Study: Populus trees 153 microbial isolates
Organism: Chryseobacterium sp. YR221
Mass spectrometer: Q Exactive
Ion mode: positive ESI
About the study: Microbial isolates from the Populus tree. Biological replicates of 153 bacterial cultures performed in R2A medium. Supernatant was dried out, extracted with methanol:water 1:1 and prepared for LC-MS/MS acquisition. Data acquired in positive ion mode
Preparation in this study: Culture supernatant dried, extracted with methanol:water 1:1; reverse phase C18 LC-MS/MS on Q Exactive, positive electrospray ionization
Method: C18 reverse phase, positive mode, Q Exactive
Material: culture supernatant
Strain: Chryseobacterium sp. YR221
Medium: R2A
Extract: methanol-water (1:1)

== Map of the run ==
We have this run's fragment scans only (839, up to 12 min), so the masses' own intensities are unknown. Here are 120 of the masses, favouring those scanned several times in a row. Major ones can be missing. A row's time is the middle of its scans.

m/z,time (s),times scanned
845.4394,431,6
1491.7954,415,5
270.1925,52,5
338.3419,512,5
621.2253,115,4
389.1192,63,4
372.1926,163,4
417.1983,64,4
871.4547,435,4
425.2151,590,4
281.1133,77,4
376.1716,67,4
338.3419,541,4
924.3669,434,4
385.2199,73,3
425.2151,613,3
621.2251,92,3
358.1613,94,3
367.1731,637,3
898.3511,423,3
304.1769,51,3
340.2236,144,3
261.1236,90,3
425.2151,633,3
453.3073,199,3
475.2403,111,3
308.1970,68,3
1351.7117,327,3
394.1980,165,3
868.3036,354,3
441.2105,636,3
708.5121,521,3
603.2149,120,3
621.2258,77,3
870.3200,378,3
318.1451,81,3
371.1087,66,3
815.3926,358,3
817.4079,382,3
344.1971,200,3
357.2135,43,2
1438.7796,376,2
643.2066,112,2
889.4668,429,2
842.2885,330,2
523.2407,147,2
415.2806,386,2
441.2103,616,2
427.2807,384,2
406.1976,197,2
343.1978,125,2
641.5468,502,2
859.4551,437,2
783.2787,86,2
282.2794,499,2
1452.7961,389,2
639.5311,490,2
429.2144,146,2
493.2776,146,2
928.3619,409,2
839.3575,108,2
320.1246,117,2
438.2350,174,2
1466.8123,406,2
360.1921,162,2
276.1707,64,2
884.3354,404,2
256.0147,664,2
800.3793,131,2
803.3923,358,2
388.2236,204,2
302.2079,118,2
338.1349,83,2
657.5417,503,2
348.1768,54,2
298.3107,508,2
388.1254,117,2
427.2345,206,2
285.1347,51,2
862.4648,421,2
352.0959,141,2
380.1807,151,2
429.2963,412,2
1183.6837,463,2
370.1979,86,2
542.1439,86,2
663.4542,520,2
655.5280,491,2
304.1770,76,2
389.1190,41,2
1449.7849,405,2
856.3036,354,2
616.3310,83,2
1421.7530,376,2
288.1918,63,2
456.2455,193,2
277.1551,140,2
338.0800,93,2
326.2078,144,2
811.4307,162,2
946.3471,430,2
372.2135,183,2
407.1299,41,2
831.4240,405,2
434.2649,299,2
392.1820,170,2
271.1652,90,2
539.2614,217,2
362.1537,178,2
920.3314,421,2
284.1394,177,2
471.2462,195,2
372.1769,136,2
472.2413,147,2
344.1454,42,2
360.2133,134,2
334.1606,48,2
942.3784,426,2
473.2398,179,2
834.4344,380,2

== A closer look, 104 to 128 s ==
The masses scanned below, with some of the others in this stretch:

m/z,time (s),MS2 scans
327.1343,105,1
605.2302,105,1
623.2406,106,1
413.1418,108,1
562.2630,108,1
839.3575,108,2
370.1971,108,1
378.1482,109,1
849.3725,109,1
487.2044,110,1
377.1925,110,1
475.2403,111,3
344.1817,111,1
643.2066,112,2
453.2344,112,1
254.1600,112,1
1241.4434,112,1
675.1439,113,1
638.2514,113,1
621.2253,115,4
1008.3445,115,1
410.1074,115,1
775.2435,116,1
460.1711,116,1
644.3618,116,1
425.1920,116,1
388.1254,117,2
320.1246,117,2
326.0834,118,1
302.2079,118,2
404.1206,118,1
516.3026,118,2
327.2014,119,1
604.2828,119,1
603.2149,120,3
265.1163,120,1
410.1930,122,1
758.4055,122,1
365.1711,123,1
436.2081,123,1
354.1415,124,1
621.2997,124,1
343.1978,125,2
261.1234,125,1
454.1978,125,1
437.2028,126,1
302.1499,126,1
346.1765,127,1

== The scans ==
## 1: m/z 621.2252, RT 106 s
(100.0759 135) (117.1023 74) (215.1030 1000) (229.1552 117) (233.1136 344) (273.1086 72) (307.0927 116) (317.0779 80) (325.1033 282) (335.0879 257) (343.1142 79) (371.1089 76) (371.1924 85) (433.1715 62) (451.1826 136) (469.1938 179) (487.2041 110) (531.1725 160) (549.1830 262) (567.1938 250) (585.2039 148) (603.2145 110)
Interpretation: Tentative composition C24H37N4O15+. Estimated probability 0.59.
Annotated peaks: m/z 100.0759 C5H10NO+; m/z 117.1023 C5H13N2O+; m/z 215.1030 C9H15N2O4+; m/z 229.1552 C11H21N2O3+; m/z 233.1136 C9H17N2O5+; m/z 273.1086 C11H17N2O6+; m/z 307.0927 C14H15N2O6+; m/z 317.0779 C15H13N2O6+; m/z 325.1033 C14H17N2O7+; m/z 335.0879 C15H15N2O7+; m/z 343.1142 C14H19N2O8+; m/z 371.1089 C15H19N2O9+; m/z 433.1715 C19H29O11+; m/z 567.1938 C24H31N4O12+; m/z 585.2039 C24H33N4O13+; m/z 603.2145 C24H35N4O14+

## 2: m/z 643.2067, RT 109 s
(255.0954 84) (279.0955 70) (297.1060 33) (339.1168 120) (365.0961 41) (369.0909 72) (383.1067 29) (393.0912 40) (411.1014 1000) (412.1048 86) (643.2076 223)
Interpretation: Tentative composition C24H36N4NaO15+. Estimated probability 0.61.
Annotated peaks: m/z 255.0954 C9H16N2NaO5+; m/z 279.0955 C11H16N2NaO5+; m/z 339.1168 C13H20N2NaO7+; m/z 365.0961 C14H18N2NaO8+; m/z 369.0909 C13H18N2NaO9+; m/z 393.0912 C15H18N2NaO9+; m/z 643.2076 precursor

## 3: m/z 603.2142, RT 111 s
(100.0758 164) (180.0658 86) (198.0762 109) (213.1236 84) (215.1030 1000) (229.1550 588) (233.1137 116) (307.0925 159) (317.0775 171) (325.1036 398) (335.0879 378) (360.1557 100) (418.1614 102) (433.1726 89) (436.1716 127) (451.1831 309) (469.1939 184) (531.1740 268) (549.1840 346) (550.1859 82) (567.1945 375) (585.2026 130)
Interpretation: Tentative composition C24H35N4O14+. Estimated probability 0.61.
Annotated peaks: m/z 100.0758 C5H10NO+; m/z 180.0658 C9H10NO3+; m/z 198.0762 C9H12NO4+; m/z 213.1236 C10H17N2O3+; m/z 215.1030 C9H15N2O4+; m/z 229.1550 C11H21N2O3+; m/z 233.1137 C9H17N2O5+; m/z 307.0925 C14H15N2O6+; m/z 317.0775 C15H13N2O6+; m/z 325.1036 C14H17N2O7+; m/z 335.0879 C15H15N2O7+; m/z 360.1557 C18H22N3O5+; m/z 418.1614 C20H24N3O7+; m/z 436.1716 C20H26N3O8+; m/z 531.1740 C24H27N4O10+; m/z 549.1840 C24H29N4O11+; m/z 567.1945 C24H31N4O12+; m/z 585.2026 C24H33N4O13+

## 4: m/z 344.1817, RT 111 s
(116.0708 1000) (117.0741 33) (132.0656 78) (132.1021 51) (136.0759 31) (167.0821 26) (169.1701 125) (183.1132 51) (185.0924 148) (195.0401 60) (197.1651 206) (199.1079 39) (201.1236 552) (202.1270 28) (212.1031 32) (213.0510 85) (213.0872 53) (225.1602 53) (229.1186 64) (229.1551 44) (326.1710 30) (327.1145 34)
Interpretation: Tentatively Ile-Asp-Pro, CCC(C)C(N)C(=O)NC(CC(=O)O)C(=O)N1CCCC1C(=O)O or a related isomer (C15H25N3O6, [M+H]+). Estimated probability 0.51. Likely class: Carboxylic acids and derivatives.
Annotated peaks: m/z 116.0708 C5H10NO2+; m/z 132.0656 C5H10NO3+; m/z 132.1021 C6H14NO2+; m/z 169.1701 C10H21N2+; m/z 183.1132 C9H15N2O2+; m/z 185.0924 C8H13N2O3+; m/z 197.1651 C11H21N2O+; m/z 201.1236 C9H17N2O3+; m/z 213.0510 C8H9N2O5+; m/z 213.0872 C9H13N2O4+; m/z 225.1602 C12H21N2O2+; m/z 229.1186 C10H17N2O4+; m/z 229.1551 C11H21N2O3+

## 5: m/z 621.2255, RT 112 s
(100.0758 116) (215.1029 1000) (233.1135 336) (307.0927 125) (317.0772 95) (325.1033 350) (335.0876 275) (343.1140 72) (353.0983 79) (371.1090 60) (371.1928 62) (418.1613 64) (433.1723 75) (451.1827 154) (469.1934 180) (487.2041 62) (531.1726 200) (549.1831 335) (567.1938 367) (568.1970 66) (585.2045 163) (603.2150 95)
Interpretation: Tentative composition C24H37N4O15+. Estimated probability 0.59.
Annotated peaks: m/z 100.0758 C5H10NO+; m/z 215.1029 C9H15N2O4+; m/z 233.1135 C9H17N2O5+; m/z 307.0927 C14H15N2O6+; m/z 317.0772 C15H13N2O6+; m/z 325.1033 C14H17N2O7+; m/z 335.0876 C15H15N2O7+; m/z 343.1140 C14H19N2O8+; m/z 353.0983 C15H17N2O8+; m/z 371.1090 C15H19N2O9+; m/z 433.1723 C19H29O11+; m/z 567.1938 C24H31N4O12+; m/z 585.2045 C24H33N4O13+; m/z 603.2150 C24H35N4O14+

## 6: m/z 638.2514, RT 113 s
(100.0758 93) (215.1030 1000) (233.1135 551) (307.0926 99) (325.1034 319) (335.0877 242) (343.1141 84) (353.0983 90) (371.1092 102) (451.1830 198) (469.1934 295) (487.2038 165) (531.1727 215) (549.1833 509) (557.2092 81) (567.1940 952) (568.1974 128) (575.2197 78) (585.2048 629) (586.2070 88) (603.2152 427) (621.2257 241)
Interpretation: Tentative composition C24H40N5O15+. Estimated probability 0.60.
Annotated peaks: m/z 100.0758 C5H10NO+; m/z 215.1030 C9H15N2O4+; m/z 233.1135 C9H17N2O5+; m/z 307.0926 C14H15N2O6+; m/z 325.1034 C14H17N2O7+; m/z 335.0877 C15H15N2O7+; m/z 343.1141 C14H19N2O8+; m/z 353.0983 C15H17N2O8+; m/z 371.1092 C15H19N2O9+; m/z 451.1830 C19H31O12+; m/z 557.2092 C23H33N4O12+; m/z 567.1940 C24H31N4O12+; m/z 575.2197 C23H35N4O13+; m/z 585.2048 C24H33N4O13+; m/z 603.2152 C24H35N4O14+; m/z 621.2257 C24H37N4O15+

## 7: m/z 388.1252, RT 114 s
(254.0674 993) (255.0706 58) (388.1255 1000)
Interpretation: Tentatively Cc1cc2nc3c(=O)[nH]c(=O)nc-3n(CC(O)C(O)C(O)CO)c2cc1C#N or a related isomer (C17H17N5O6, [M+H]+). Estimated probability 0.51. Likely class: Pteridines and derivatives.
Possible structures for C17H17N5O6 [M+H]+ (probability): Cc1cc2nc3c(=O)[nH]c(=O)nc-3n(CC(O)C(O)C(O)CO)c2cc1C#N (0.30); [C-]#[N+]c1cc2c(cc1C)nc1c(=O)[nH]c(=O)nc-1n2CC(O)C(O)C(O)CO (0.16); none of these (0.54)
Annotated peaks: m/z 254.0674 C12H8N5O2+; m/z 388.1255 precursor

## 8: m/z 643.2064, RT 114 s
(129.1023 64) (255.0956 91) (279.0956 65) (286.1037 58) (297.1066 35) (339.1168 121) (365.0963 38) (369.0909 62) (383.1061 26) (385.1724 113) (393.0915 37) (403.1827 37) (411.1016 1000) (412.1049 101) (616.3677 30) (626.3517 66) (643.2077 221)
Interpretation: Tentative composition C24H36N4NaO15+. Estimated probability 0.61.
Annotated peaks: m/z 129.1023 C6H13N2O+; m/z 255.0956 C9H16N2NaO5+; m/z 279.0956 C11H16N2NaO5+; m/z 286.1037 C11H16N3O6+; m/z 339.1168 C13H20N2NaO7+; m/z 369.0909 C13H18N2NaO9+; m/z 411.1016 C15H20N2NaO10+; m/z 643.2077 precursor

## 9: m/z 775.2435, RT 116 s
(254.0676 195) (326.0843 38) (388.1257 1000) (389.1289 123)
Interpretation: Elutes with scan 7, and the two masses fit one molecule, C17H17N5O6, as [M+H]+ there and [2M+H]+ here. So this ion is probably C34H35N10O12+.
Annotated peaks: m/z 254.0676 C12H8N5O2+

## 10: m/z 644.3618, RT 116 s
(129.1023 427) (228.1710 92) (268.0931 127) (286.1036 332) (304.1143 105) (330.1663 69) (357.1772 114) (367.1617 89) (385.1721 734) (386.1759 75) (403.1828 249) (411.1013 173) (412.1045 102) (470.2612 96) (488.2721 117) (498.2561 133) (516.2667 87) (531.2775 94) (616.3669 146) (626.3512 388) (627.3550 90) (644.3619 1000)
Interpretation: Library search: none. No confident formula. Losses from the precursor: H2O to 626.3512, CO to 616.3669. By mass alone: 129.1023 C6H13N2O+.

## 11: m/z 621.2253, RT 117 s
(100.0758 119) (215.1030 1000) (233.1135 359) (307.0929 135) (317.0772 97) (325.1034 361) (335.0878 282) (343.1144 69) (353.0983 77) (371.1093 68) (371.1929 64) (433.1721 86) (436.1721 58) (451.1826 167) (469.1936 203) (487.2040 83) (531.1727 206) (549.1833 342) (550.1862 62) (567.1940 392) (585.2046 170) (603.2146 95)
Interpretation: Tentative composition C24H37N4O15+. Estimated probability 0.59.
Annotated peaks: m/z 100.0758 C5H10NO+; m/z 215.1030 C9H15N2O4+; m/z 233.1135 C9H17N2O5+; m/z 307.0929 C14H15N2O6+; m/z 317.0772 C15H13N2O6+; m/z 325.1034 C14H17N2O7+; m/z 335.0878 C15H15N2O7+; m/z 343.1144 C14H19N2O8+; m/z 353.0983 C15H17N2O8+; m/z 371.1093 C15H19N2O9+; m/z 433.1721 C19H29O11+; m/z 436.1721 C20H26N3O8+; m/z 567.1940 C24H31N4O12+; m/z 585.2046 C24H33N4O13+; m/z 603.2146 C24H35N4O14+

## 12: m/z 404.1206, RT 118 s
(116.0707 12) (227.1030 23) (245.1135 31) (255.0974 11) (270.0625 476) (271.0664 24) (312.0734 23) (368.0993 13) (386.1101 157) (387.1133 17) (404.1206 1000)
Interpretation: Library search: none. No confident formula. Losses from the precursor: H2O to 386.1101.

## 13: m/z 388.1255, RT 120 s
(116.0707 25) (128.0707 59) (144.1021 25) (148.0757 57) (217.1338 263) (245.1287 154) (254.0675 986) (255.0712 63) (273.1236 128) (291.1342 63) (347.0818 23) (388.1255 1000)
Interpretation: Tentatively Cc1cc2nc3c(=O)[nH]c(=O)nc-3n(CC(O)C(O)C(O)CO)c2cc1C#N or a related isomer (C17H17N5O6, [M+H]+). Estimated probability 0.51. Likely class: Pteridines and derivatives.
Possible structures for C17H17N5O6 [M+H]+ (probability): Cc1cc2nc3c(=O)[nH]c(=O)nc-3n(CC(O)C(O)C(O)CO)c2cc1C#N (0.30); [C-]#[N+]c1cc2c(cc1C)nc1c(=O)[nH]c(=O)nc-1n2CC(O)C(O)C(O)CO (0.16); none of these (0.54)
Annotated peaks: m/z 128.0707 C6H10NO2+; m/z 148.0757 C9H10NO+; m/z 245.1287 C14H17N2O2+; m/z 254.0675 C12H8N5O2+; m/z 273.1236 C15H17N2O3+; m/z 388.1255 precursor

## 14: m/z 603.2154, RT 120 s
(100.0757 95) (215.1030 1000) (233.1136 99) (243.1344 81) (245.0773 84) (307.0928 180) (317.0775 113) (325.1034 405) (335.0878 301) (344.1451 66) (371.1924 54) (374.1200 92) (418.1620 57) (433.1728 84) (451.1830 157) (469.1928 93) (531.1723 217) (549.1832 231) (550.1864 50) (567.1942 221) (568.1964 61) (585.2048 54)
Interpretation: Tentative composition C24H35N4O14+. Estimated probability 0.61.
Annotated peaks: m/z 100.0757 C5H10NO+; m/z 215.1030 C9H15N2O4+; m/z 233.1136 C9H17N2O5+; m/z 243.1344 C11H19N2O4+; m/z 245.0773 C9H13N2O6+; m/z 307.0928 C14H15N2O6+; m/z 317.0775 C15H13N2O6+; m/z 325.1034 C14H17N2O7+; m/z 335.0878 C15H15N2O7+; m/z 344.1451 C14H22N3O7+; m/z 374.1200 C14H20N3O9+; m/z 418.1620 C20H24N3O7+; m/z 433.1728 C20H25N4O7+; m/z 549.1832 C24H29N4O11+; m/z 567.1942 C24H31N4O12+; m/z 585.2048 C24H33N4O13+

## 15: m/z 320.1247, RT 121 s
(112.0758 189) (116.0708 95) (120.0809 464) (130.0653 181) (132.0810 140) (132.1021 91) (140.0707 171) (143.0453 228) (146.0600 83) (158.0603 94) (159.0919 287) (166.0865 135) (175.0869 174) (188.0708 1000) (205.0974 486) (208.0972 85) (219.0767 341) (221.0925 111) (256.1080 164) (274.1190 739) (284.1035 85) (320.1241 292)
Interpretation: Tentatively aspartyltryptophan, NC(CC(=O)O)C(=O)NC(Cc1c[nH]c2ccccc12)C(=O)O or a related isomer (C15H17N3O5, [M+H]+). Estimated probability 0.51. Likely class: Carboxylic acids and derivatives.
Possible structures for C15H17N3O5 [M+H]+ (probability): aspartyltryptophan, NC(CC(=O)O)C(=O)NC(Cc1c[nH]c2ccccc12)C(=O)O (0.20); none of these (0.80)
Annotated peaks: m/z 112.0758 C6H10NO+; m/z 116.0708 C5H10NO2+; m/z 120.0809 C8H10N+; m/z 130.0653 C9H8N+; m/z 132.0810 C9H10N+; m/z 140.0707 C7H10NO2+; m/z 143.0453 C5H7N2O3+; m/z 146.0600 C9H8NO+; m/z 158.0603 C10H8NO+; m/z 159.0919 C10H11N2+; m/z 166.0865 C9H12NO2+; m/z 175.0869 C10H11N2O+; m/z 188.0708 C11H10NO2+; m/z 205.0974 C11H13N2O2+; m/z 208.0972 C11H14NO3+; m/z 219.0767 C11H11N2O3+; m/z 221.0925 C11H13N2O3+; m/z 256.1080 C14H14N3O2+; m/z 274.1190 C14H16N3O3+; m/z 284.1035 C15H14N3O3+; m/z 320.1241 precursor

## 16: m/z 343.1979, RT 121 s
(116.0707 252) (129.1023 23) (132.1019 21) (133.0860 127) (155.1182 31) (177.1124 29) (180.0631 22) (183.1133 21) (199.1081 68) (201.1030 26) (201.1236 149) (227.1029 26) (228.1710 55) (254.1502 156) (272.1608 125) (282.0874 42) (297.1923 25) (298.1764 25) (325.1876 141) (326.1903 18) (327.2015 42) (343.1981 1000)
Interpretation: Tentative composition C15H27N4O5+. This scan alone may not settle the call. Estimated probability 0.73.
Annotated peaks: m/z 116.0707 C5H10NO2+; m/z 129.1023 C6H13N2O+; m/z 132.1019 C6H14NO2+; m/z 133.0860 C6H13O3+; m/z 155.1182 C8H15N2O+; m/z 177.1124 C8H17O4+; m/z 183.1133 C9H15N2O2+; m/z 199.1081 C9H15N2O3+; m/z 201.1030 C12H13N2O+; m/z 201.1236 C9H17N2O3+; m/z 227.1029 C10H15N2O4+; m/z 228.1710 C11H22N3O2+; m/z 254.1502 C12H20N3O3+; m/z 272.1608 C12H22N3O4+; m/z 297.1923 C14H25N4O3+; m/z 298.1764 C14H24N3O4+; m/z 325.1876 C15H25N4O4+; m/z 343.1981 precursor

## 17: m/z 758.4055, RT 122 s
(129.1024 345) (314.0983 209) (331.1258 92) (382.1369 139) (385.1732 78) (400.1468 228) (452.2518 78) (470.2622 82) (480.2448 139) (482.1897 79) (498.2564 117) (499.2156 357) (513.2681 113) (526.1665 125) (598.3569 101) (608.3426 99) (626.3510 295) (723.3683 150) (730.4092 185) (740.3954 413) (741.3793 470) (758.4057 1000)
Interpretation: Tentative composition C32H56N9O12+. Another ion of the same compound would help confirm this. Estimated probability 0.51.
Annotated peaks: m/z 129.1024 C6H13N2O+; m/z 314.0983 C12H16N3O7+; m/z 452.2518 C21H34N5O6+; m/z 470.2622 C21H36N5O7+; m/z 482.1897 C20H28N5O9+; m/z 499.2156 C20H31N6O9+; m/z 526.1665 C22H28N3O12+; m/z 626.3510 C28H48N7O9+; m/z 723.3683 C32H51N8O11+; m/z 730.4092 C31H56N9O11+; m/z 740.3954 C32H54N9O11+; m/z 741.3793 C32H53N8O12+; m/z 758.4057 precursor

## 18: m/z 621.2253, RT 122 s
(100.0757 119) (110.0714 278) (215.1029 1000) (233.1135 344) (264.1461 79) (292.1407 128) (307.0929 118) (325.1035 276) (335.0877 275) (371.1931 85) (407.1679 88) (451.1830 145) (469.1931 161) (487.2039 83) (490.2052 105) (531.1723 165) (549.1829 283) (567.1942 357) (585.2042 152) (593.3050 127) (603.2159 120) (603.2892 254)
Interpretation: Tentative composition C24H37N4O15+. Estimated probability 0.59.
Annotated peaks: m/z 100.0757 C5H10NO+; m/z 110.0714 C5H8N3+; m/z 215.1029 C9H15N2O4+; m/z 233.1135 C9H17N2O5+; m/z 307.0929 C14H15N2O6+; m/z 325.1035 C14H17N2O7+; m/z 335.0877 C15H15N2O7+; m/z 371.1931 C16H27N4O6+; m/z 407.1679 C16H27N2O10+; m/z 567.1942 C24H31N4O12+; m/z 585.2042 C24H33N4O13+; m/z 603.2159 C24H35N4O14+

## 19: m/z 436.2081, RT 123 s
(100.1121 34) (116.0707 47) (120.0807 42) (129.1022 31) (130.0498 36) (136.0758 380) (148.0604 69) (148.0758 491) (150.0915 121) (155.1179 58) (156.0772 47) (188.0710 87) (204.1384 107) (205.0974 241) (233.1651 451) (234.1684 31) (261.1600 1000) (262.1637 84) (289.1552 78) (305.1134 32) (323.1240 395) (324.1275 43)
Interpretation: Ion C21H30N3O7+, likely [M+H]+ of C21H29N3O7; structure open. Estimated probability 0.90. Likely class: Carboxylic acids and derivatives.
Annotated peaks: m/z 116.0707 C5H10NO2+; m/z 120.0807 C8H10N+; m/z 136.0758 C8H10NO+; m/z 148.0604 C5H10NO4+; m/z 148.0758 C9H10NO+; m/z 150.0915 C9H12NO+; m/z 155.1179 C8H15N2O+; m/z 156.0772 C6H10N3O2+; m/z 188.0710 C11H10NO2+; m/z 204.1384 C13H18NO+; m/z 205.0974 C11H13N2O2+; m/z 233.1651 C14H21N2O+; m/z 261.1600 C15H21N2O2+; m/z 289.1552 C16H21N2O3+; m/z 323.1240 C15H19N2O6+

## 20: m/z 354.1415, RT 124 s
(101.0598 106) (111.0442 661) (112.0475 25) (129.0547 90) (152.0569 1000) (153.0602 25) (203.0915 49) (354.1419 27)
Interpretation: Ion C14H20N5O6+, likely [M+H]+ of C14H19N5O6; structure open. Estimated probability 0.97.
Annotated peaks: m/z 101.0598 C5H9O2+; m/z 111.0442 C6H7O2+; m/z 129.0547 C6H9O3+; m/z 152.0569 C5H6N5O+; m/z 203.0915 C9H15O5+; m/z 354.1419 precursor

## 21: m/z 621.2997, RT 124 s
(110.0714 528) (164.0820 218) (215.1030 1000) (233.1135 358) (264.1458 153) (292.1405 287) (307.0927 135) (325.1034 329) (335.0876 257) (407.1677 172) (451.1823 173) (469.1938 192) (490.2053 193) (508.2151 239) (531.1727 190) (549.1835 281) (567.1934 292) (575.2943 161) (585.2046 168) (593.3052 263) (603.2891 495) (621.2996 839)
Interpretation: Formula only (level 4): C33H38F2N6O4, [M+H]+.
Annotated peaks: m/z 110.0714 C5H8N3+; m/z 164.0820 C8H10N3O+; m/z 215.1030 C9H15N2O4+; m/z 233.1135 C15H15F2+; m/z 264.1458 C12H18N5O2+; m/z 292.1405 C13H18N5O3+; m/z 407.1677 C23H21F2N4O+; m/z 451.1823 C26H25F2N2O3+; m/z 575.2943 C32H37F2N6O2+; m/z 593.3052 C32H39F2N6O3+; m/z 603.2891 C33H37F2N6O3+; m/z 621.2996 precursor

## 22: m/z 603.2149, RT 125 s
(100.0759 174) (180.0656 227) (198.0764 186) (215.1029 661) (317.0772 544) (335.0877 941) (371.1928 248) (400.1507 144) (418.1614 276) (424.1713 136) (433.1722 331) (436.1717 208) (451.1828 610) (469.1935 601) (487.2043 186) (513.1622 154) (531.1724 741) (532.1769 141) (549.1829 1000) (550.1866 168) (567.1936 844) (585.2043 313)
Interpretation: Tentative composition C24H35N4O14+. Estimated probability 0.61.
Annotated peaks: m/z 100.0759 C5H10NO+; m/z 180.0656 C9H10NO3+; m/z 198.0764 C9H12NO4+; m/z 215.1029 C9H15N2O4+; m/z 317.0772 C15H13N2O6+; m/z 335.0877 C15H15N2O7+; m/z 400.1507 C22H24O7+•; m/z 418.1614 C20H24N3O7+; m/z 424.1713 C19H26N3O8+; m/z 436.1717 C20H26N3O8+; m/z 549.1829 C24H29N4O11+; m/z 567.1936 C24H31N4O12+; m/z 585.2043 C24H33N4O13+

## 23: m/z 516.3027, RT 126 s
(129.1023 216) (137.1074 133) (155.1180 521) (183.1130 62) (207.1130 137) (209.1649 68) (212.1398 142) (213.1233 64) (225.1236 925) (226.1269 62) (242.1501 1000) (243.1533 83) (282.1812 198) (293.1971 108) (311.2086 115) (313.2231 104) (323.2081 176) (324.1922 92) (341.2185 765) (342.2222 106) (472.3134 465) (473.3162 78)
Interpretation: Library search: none. Tentative formulas, best first: C23H42N5O8+ 0.34. Losses from the precursor: CO2 to 472.3134, C8H13NO5 to 313.2231. By mass alone: 155.1180 C8H15N2O+, 137.1074 C8H13N2+, 129.1023 C6H13N2O+.

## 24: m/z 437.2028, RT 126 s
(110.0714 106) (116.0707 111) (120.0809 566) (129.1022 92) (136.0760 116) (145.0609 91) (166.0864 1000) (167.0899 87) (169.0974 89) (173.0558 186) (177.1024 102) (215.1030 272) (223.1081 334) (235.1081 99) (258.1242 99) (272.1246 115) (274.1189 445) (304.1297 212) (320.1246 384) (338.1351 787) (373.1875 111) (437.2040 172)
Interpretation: Ion C20H29N4O7+, likely [M+H]+ of C20H28N4O7; structure open. Estimated probability 0.97.
Annotated peaks: m/z 110.0714 C5H8N3+; m/z 116.0707 C5H10NO2+; m/z 120.0809 C8H10N+; m/z 129.1022 C6H13N2O+; m/z 136.0760 C8H10NO+; m/z 145.0609 C5H9N2O3+; m/z 166.0864 C9H12NO2+; m/z 169.0974 C8H13N2O2+; m/z 173.0558 C6H9N2O4+; m/z 177.1024 C10H13N2O+; m/z 215.1030 C9H15N2O4+; m/z 223.1081 C11H15N2O3+; m/z 235.1081 C12H15N2O3+; m/z 258.1242 C14H16N3O2+; m/z 272.1246 C11H18N3O5+; m/z 274.1189 C14H16N3O3+; m/z 304.1297 C15H18N3O4+; m/z 320.1246 C15H18N3O5+; m/z 338.1351 C15H20N3O6+; m/z 373.1875 C19H25N4O4+; m/z 437.2040 precursor

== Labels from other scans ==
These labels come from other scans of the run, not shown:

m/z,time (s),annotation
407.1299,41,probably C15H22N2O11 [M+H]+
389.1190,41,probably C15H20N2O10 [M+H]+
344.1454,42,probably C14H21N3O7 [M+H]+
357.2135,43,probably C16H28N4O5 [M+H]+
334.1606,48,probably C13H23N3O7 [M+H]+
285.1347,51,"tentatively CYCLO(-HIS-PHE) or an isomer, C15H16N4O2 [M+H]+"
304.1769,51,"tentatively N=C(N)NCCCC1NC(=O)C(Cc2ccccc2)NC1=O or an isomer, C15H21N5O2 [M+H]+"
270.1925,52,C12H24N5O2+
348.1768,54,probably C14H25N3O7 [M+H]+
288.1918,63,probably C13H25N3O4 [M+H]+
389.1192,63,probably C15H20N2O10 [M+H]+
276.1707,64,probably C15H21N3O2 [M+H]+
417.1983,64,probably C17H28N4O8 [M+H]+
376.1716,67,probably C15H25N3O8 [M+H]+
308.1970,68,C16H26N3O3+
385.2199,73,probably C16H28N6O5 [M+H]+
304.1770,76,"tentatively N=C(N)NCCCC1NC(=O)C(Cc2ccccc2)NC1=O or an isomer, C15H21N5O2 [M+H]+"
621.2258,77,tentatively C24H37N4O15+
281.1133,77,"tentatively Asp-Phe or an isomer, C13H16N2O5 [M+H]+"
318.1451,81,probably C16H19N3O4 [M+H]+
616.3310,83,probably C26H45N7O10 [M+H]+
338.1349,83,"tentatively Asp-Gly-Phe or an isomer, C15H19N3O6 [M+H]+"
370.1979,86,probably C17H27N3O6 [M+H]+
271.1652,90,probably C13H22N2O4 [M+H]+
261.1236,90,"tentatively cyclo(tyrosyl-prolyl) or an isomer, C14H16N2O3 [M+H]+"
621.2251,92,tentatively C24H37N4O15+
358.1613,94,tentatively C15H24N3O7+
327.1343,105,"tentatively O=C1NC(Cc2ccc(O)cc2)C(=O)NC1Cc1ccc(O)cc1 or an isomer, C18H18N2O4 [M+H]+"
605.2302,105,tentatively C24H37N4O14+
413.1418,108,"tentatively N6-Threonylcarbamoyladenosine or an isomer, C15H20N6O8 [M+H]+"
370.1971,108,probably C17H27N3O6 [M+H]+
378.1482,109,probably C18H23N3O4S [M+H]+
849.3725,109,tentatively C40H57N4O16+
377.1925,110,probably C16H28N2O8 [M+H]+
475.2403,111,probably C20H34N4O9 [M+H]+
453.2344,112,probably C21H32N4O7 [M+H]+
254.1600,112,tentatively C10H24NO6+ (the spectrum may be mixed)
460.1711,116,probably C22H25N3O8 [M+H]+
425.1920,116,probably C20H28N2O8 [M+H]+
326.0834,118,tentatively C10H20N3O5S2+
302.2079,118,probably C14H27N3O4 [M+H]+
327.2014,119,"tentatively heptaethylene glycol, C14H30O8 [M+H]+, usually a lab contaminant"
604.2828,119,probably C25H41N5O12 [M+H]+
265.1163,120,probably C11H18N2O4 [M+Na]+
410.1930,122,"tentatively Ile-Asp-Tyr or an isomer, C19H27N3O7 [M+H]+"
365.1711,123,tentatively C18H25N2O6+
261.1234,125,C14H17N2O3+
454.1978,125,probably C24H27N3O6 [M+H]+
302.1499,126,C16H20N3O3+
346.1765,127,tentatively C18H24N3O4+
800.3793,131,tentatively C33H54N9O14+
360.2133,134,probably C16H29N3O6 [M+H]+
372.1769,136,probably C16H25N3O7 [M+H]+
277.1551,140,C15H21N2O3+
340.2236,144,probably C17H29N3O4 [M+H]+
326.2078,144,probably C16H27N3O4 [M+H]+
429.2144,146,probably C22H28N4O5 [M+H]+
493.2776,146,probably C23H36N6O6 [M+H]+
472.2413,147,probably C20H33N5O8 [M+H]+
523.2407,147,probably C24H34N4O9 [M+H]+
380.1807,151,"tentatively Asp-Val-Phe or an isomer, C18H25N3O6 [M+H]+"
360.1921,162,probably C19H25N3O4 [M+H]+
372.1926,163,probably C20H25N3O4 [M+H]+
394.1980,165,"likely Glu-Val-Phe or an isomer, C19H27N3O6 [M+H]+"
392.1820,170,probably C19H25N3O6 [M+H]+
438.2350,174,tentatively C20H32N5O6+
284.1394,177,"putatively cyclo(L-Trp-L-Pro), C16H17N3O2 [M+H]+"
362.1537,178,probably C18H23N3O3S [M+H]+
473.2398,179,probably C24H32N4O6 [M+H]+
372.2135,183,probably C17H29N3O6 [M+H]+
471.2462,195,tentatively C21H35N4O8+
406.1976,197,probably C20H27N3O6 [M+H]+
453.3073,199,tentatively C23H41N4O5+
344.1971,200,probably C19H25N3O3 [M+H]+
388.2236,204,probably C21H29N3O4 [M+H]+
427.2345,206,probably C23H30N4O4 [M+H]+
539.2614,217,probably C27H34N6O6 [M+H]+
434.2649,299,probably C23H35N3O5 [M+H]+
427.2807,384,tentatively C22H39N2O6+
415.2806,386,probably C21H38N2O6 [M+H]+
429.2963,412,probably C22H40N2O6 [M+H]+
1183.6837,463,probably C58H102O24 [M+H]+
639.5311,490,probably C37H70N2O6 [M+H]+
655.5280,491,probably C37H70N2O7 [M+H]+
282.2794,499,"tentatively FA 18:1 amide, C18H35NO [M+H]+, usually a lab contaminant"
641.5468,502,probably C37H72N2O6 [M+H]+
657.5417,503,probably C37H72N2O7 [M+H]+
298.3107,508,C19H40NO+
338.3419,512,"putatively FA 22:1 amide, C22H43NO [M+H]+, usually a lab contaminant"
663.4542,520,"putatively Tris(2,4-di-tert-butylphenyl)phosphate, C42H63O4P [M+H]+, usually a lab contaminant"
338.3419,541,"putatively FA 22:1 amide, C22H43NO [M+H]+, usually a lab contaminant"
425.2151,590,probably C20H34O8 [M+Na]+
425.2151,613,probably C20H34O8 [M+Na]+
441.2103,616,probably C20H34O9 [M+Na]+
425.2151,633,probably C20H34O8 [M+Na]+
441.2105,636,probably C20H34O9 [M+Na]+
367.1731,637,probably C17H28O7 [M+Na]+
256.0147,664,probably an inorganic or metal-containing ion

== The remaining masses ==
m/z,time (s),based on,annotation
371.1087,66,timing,probably [M+H-H2O]+ of the molecule that gives 389.1192 (C15H20N2O10)
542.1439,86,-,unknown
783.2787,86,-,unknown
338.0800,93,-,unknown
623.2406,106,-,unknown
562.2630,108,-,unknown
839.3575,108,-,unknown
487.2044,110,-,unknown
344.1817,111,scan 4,"tentatively Ile-Asp-Pro or an isomer, C15H25N3O6 [M+H]+"
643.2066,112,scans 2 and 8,tentatively C24H36N4NaO15+
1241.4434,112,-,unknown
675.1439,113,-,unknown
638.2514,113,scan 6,tentatively C24H40N5O15+
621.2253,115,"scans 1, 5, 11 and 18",tentatively C24H37N4O15+
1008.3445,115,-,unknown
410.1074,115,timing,probably [M+Na]+ of the molecule that gives 388.1254 (C17H17N5O6)
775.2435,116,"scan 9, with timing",probably [2M+H]+ of the molecule that gives 388.1254 (C17H17N5O6)
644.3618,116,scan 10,unknown
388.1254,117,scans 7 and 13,"tentatively Cc1cc2nc3c(=O)[nH]c(=O)nc-3n(CC(O)C(O)C(O)CO)c2cc1C#N or an isomer, C17H17N5O6 [M+H]+"
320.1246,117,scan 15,"tentatively aspartyltryptophan or an isomer, C15H17N3O5 [M+H]+"
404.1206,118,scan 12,unknown
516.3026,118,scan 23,unknown
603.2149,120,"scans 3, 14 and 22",tentatively C24H35N4O14+
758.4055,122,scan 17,tentatively C32H56N9O12+
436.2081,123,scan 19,probably C21H29N3O7 [M+H]+
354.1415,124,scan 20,probably C14H19N5O6 [M+H]+
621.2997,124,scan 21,probably C33H38F2N6O4 [M+H]+
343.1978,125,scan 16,tentatively C15H27N4O5+
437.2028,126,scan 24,probably C20H28N4O7 [M+H]+
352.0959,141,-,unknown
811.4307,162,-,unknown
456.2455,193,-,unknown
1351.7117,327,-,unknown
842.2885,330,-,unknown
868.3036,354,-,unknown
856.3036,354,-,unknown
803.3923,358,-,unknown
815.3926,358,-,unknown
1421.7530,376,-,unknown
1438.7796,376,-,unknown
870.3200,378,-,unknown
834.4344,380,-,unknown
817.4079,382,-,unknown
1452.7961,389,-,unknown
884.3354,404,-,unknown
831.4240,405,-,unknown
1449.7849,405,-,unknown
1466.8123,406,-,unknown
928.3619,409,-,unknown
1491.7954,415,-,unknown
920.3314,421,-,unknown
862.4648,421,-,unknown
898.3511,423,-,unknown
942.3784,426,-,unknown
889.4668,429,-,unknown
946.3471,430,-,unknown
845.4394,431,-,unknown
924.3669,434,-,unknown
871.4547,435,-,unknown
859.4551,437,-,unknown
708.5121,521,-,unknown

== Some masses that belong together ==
- At 63 s, 2 masses probably come from one molecule, C15H20N2O10: 389.1192 [M+H]+ and 371.1087 [M+H-H2O]+.
- At 117 s, 3 masses probably come from one molecule, tentatively Cc1cc2nc3c(=O)[nH]c(=O)nc-3n(CC(O)C(O)C(O)CO)c2cc1C#N or an isomer (C17H17N5O6): 388.1254 [M+H]+, 410.1074 [M+Na]+ and 775.2435 [2M+H]+.